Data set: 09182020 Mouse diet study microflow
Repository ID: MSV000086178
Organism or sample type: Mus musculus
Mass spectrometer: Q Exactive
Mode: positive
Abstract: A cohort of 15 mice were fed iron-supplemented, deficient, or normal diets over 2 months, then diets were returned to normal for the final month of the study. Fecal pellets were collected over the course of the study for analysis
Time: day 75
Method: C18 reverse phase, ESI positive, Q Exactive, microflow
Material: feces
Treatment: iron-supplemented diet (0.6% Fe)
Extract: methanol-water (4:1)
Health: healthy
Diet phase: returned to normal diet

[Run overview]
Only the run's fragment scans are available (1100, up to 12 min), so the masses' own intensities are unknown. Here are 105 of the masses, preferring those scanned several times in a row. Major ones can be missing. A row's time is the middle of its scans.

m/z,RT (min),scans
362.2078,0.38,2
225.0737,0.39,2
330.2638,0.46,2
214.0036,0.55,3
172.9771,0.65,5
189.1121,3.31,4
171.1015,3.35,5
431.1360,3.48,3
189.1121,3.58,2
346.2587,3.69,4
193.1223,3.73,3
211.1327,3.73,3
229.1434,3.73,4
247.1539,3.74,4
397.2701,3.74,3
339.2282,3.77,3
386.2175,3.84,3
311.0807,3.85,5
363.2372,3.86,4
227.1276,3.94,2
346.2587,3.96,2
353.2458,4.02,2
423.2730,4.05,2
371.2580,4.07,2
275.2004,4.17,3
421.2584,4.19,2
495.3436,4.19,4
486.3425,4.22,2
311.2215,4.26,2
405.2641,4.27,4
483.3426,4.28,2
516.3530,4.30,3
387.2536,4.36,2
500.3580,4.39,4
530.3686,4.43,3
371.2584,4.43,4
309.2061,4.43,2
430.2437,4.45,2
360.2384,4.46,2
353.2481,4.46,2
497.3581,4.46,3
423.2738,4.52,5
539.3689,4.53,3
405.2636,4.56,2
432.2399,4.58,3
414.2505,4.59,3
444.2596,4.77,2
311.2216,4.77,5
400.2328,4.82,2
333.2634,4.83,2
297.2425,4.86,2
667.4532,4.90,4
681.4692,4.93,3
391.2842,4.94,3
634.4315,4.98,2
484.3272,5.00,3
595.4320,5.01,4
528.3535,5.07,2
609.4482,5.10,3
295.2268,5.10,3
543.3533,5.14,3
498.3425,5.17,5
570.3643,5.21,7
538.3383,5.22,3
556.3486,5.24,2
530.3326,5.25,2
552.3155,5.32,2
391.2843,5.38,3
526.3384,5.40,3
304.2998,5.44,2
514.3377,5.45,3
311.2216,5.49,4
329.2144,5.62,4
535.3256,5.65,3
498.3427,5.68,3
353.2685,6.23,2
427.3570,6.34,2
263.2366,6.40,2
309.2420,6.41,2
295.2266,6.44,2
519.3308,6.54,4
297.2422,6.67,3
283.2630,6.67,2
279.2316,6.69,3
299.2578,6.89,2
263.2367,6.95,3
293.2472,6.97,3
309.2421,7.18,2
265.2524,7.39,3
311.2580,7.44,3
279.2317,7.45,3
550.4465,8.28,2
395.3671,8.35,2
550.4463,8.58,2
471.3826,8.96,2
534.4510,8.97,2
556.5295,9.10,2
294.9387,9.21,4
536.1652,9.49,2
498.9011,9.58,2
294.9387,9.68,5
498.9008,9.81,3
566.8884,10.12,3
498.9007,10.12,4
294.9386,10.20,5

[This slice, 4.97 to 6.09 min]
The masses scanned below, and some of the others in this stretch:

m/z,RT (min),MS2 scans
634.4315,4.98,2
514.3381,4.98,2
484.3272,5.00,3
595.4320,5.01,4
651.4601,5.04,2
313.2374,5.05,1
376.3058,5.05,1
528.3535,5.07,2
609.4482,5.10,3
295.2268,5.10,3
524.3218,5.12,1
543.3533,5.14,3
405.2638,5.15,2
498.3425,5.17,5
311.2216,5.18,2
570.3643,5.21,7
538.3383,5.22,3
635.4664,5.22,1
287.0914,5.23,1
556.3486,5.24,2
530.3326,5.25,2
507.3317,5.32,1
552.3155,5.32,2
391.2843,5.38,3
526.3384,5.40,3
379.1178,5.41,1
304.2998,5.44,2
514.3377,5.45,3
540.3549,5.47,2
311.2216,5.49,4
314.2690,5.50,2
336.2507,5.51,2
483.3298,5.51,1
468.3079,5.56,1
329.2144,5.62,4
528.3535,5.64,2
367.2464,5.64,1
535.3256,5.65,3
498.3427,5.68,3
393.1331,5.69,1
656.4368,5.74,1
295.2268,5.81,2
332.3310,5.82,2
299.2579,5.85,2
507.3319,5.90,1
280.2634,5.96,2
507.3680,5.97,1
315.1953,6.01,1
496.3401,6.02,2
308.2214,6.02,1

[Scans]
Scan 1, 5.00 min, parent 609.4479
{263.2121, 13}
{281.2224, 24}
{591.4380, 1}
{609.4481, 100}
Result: Candidate ion formulas, none certain: C34H61N2O7+ 0.66. If right, neutral C34H60N2O7, [M+H]+. Assuming C34H61N2O7+: fragments: 591.4380 C34H59N2O6+, 281.2224 C16H29N2O2+, 263.2121 C16H27N2O+.

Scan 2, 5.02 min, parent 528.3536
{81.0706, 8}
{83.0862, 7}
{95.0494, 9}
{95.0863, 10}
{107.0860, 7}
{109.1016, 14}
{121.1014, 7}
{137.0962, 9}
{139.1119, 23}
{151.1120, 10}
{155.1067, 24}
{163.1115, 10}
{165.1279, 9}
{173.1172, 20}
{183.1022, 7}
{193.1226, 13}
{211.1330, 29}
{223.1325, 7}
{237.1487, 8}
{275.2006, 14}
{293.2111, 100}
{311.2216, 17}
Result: Candidate ion formulas, none certain: C28H50NO8+ 0.55. Assuming C28H50NO8+: assigned ions: 293.2111 C18H29O3+, 211.1330 C12H19O3+.

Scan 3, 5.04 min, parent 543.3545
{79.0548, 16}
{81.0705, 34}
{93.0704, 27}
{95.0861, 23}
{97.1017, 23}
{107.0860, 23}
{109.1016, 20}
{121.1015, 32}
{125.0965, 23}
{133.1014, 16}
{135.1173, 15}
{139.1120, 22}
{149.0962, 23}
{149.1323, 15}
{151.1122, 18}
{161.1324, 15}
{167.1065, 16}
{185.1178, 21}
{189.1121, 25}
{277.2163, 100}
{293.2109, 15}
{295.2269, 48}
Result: Small ions: 125.0965 C8H13O+, 107.0860 C8H11+, 97.1017 C7H13+, 93.0704 C7H9+, 81.0705 C6H9+.

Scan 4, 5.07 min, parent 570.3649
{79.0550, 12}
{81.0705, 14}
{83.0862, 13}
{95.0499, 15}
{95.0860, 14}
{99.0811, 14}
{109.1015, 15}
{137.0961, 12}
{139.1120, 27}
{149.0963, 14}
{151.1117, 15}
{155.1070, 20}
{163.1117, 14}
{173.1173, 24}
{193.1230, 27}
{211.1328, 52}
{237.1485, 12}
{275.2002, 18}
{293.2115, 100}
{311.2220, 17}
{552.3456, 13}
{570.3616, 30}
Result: Small ions: 173.1173 C9H17O3+, 155.1070 C9H15O2+, 151.1117 C10H15O+, 139.1120 C9H15O+, 109.1015 C8H13+.

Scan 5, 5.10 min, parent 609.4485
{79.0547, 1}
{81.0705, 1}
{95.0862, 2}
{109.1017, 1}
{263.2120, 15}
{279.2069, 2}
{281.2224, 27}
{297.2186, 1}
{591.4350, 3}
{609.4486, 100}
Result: Candidate ion formulas, none certain: C34H61N2O7+ 0.16. Small ions: 95.0862 C7H11+, 81.0705 C6H9+, 79.0547 C6H7+.

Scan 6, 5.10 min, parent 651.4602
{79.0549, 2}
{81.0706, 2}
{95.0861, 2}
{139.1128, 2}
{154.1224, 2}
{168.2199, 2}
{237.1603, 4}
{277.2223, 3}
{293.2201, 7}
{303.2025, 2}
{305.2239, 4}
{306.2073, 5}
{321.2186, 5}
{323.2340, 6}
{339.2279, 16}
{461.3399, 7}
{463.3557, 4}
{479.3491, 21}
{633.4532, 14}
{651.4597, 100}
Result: Small ions: 95.0861 C7H11+, 81.0706 C6H9+, 79.0549 C6H7+.

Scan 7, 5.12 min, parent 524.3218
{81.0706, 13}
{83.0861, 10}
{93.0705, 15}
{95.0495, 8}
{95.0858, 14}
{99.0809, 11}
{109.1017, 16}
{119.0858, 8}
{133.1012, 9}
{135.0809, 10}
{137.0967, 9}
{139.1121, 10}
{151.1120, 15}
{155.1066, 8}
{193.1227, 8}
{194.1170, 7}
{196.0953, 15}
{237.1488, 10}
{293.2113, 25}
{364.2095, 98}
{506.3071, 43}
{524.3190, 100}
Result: Small ions: 151.1120 C10H15O+, 109.1017 C8H13+, 95.0858 C7H11+, 93.0705 C7H9+, 81.0706 C6H9+.

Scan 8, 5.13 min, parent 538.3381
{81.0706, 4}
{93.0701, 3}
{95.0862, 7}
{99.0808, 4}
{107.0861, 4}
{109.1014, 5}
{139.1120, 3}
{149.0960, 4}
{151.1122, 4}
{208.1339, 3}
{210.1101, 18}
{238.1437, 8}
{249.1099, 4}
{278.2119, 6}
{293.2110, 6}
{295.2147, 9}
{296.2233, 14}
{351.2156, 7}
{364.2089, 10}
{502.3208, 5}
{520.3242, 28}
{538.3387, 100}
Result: Tentative composition C29H48NO8+. This scan alone may not settle the call. (p = 0.83).
Chance of each structure for C29H47NO8 [M+H]+: Sabadine, CC(=O)OC1CCC2(C)C(CCC3C2CC2(O)C4CN5CC(C)CCC5C(C)(O)C4(O)C(O)CC32O)C1O: 11% | none of these: 89%

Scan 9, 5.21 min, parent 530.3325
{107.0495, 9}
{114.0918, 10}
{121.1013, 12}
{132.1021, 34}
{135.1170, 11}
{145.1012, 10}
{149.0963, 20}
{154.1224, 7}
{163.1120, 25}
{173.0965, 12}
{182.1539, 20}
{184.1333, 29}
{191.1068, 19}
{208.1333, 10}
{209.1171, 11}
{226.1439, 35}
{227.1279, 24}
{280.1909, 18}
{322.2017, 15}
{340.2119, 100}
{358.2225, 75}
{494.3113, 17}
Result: Peaks explained: 358.2225 C18H32NO6+, 340.2119 C18H30NO5+, 226.1439 C12H20NO3+, 132.1021 C6H14NO2+. C27H48NO9+; most likely C27H47NO9 as [M+H]+. No structure assigned. (p = 0.97)

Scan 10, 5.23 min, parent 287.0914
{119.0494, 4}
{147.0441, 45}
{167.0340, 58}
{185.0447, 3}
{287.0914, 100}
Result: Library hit: Sakuranetin; C16H14O5; [M+H]+; COc1cc(O)c2c(c1)OC(c1ccc(O)cc1)CC2=O. Class: Phenylpropanoids and polyketides / Flavonoids.

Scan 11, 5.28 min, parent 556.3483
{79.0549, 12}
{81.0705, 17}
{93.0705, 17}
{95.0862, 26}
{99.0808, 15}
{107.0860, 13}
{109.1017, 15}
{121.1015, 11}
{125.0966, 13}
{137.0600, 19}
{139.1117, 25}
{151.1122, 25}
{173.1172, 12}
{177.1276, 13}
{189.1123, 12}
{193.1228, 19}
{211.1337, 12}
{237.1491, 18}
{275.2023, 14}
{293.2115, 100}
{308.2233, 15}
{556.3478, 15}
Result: Tentative composition C29H50NO9+. This ion alone may not settle the call. (p = 0.82)

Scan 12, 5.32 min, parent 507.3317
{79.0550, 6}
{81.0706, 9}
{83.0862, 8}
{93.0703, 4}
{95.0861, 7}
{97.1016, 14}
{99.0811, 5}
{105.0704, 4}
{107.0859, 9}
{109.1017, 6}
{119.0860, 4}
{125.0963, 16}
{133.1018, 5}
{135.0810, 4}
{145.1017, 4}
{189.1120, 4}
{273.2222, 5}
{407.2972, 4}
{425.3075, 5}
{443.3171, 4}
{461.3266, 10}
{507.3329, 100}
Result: Assigned product ions: 461.3266 C28H45O5+, 125.0963 C8H13O+, 97.1016 C7H13+, 81.0706 C6H9+. Ion C29H47O7+; neutral C29H46O7, RDBE 7; structure open.

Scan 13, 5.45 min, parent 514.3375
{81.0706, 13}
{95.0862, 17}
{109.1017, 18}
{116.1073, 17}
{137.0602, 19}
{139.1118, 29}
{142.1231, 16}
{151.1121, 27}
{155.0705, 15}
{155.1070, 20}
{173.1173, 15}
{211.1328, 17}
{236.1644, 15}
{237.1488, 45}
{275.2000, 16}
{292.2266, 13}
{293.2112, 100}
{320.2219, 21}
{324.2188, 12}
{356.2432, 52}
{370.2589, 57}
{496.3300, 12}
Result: Ion C27H48NO8+; neutral C27H47NO8, RDBE 5; structure open.

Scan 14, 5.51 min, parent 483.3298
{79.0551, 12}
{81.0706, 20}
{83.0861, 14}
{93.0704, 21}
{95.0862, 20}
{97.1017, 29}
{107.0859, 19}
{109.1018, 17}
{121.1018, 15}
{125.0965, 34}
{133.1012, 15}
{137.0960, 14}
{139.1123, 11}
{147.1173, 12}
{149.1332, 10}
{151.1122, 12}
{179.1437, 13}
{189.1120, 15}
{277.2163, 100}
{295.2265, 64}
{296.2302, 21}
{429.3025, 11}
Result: Candidate ion formulas, none certain: C27H47O7+ 0.17. Small ions: 125.0965 C8H13O+, 97.1017 C7H13+, 95.0862 C7H11+, 93.0704 C7H9+, 81.0706 C6H9+.

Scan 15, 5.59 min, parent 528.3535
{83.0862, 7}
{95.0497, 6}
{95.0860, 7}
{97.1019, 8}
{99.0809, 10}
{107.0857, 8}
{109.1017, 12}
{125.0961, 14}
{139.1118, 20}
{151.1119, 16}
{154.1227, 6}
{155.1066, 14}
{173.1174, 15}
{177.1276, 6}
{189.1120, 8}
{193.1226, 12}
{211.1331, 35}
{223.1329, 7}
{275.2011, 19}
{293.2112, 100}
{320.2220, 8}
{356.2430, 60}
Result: Fragment formulas: 356.2430 C19H34NO5+, 293.2112 C18H29O3+, 211.1331 C12H19O3+. Best formula C28H49NO8 as [M+H]+; not identified further.

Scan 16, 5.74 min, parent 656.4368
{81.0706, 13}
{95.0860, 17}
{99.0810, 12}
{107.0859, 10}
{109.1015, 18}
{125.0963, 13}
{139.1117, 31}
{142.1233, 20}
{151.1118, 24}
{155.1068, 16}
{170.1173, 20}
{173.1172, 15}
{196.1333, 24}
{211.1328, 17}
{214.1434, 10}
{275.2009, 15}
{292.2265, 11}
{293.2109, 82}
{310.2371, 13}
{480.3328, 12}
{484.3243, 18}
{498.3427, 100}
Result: Peaks explained: 498.3427 C27H48NO7+, 293.2109 C18H29O3+, 196.1333 C11H18NO2+, 170.1173 C9H16NO2+, 151.1118 C10H15O+, 139.1117 C9H15O+. Ion C35H62NO10+; neutral C35H61NO10, RDBE 6; structure open.

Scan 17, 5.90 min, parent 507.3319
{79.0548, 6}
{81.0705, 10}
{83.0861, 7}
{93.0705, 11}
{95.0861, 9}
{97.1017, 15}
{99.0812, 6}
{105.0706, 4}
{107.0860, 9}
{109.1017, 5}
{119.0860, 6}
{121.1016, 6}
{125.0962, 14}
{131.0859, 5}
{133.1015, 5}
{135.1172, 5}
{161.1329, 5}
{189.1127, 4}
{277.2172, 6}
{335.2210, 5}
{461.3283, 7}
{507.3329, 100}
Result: Fragments: 125.0962 C8H13O+, 97.1017 C7H13+, 93.0705 C7H9+, 81.0705 C6H9+. Formula only (level 4): C29H46O7, [M+H]+.

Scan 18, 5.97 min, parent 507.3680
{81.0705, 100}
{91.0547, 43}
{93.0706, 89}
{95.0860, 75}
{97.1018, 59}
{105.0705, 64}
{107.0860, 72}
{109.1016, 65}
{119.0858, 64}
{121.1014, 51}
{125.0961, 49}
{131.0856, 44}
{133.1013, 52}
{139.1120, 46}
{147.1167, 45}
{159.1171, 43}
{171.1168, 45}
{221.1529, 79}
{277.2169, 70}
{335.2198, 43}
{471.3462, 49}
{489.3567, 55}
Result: Ion formula C30H51O6+; adduct and structure open. (p = 0.99)

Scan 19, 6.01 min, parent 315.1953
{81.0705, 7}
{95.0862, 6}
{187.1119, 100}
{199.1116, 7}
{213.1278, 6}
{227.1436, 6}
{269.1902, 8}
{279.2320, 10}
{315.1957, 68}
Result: Neutral losses: CH2O2 (formic acid (or H2O + CO)) to 269.1902, C4H8O2 (C4H8O2) to 227.1436. Level 3: C20H26O3 | [M+H]+ | 1,4a-dimethyl-9-oxo-7-propan-2-yl-3,4,10,10a-tetrahydro-2H-phenanthrene-1-carboxylic acid or isomer | c1cc(C(C)C)cc2c1C1(C)CCCC(C)(C(=O)O)C1CC2=O. Compound class: Lipids and lipid-like molecules > Prenol lipids.

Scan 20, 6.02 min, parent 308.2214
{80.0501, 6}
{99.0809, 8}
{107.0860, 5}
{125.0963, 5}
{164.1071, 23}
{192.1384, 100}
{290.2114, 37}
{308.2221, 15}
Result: Ion formula C18H30NO3+; adduct and structure open. (p = 1.00)

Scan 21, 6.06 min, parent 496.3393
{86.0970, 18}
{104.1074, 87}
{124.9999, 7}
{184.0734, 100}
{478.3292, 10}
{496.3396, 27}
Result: Peaks explained: 184.0734 C5H15NO4P+, 104.1074 C5H14NO+. Level 3: LPC 16:0 | C24H50NO7P | [M+H]+.

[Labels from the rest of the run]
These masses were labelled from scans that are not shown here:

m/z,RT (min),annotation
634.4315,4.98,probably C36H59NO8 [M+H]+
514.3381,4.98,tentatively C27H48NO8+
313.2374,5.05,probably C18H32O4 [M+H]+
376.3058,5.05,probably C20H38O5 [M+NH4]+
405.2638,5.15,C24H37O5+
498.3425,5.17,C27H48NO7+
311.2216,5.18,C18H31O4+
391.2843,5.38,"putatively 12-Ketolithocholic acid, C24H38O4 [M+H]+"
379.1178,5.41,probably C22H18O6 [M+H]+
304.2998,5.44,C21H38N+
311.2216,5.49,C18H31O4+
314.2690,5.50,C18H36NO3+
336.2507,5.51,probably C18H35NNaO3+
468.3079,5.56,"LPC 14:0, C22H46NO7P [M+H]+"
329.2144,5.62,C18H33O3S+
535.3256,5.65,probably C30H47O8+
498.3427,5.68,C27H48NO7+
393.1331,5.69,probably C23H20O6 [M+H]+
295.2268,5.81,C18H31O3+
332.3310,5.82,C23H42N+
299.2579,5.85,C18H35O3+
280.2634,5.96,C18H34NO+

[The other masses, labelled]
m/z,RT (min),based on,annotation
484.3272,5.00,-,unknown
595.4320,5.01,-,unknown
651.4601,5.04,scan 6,unknown
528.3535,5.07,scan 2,unknown
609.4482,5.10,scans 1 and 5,unknown
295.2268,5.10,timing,probably [M+H-H2O]+ of the molecule that gives 313.2374 (C18H32O4)
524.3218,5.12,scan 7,unknown
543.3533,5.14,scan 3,unknown
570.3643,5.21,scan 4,unknown
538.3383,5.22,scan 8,tentatively C29H48NO8+
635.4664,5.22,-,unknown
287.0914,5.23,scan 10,"putatively Sakuranetin, C16H14O5 [M+H]+"
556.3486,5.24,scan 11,tentatively C29H50NO9+
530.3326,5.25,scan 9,probably C27H47NO9 [M+H]+
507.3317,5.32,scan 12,C29H47O7+
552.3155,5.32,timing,probably [M+Na]+ of the molecule that gives 530.3326 (C27H47NO9)
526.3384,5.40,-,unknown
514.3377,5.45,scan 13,C27H48NO8+
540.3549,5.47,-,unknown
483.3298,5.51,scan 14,unknown
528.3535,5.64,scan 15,probably C28H49NO8 [M+H]+
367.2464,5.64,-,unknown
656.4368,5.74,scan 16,C35H62NO10+
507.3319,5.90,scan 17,probably C29H46O7 [M+H]+
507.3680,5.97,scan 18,C30H51O6+
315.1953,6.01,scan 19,"tentatively 1,4a-dimethyl-9-oxo-7-propan-2-yl-3,4,10,10a-tetrahydro-2H-phenanthrene-1-carboxylic acid or an isomer, C20H26O3 [M+H]+"
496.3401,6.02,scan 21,"LPC 16:0, C24H50NO7P [M+H]+"
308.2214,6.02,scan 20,C18H30NO3+

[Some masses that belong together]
- At 5.05 min, 2 masses probably come from one molecule, C18H32O4: 313.2374 [M+H]+ and 295.2268 [M+H-H2O]+.
- At 5.25 min, 2 masses probably come from one molecule, C27H47NO9: 530.3326 [M+H]+ and 552.3155 [M+Na]+.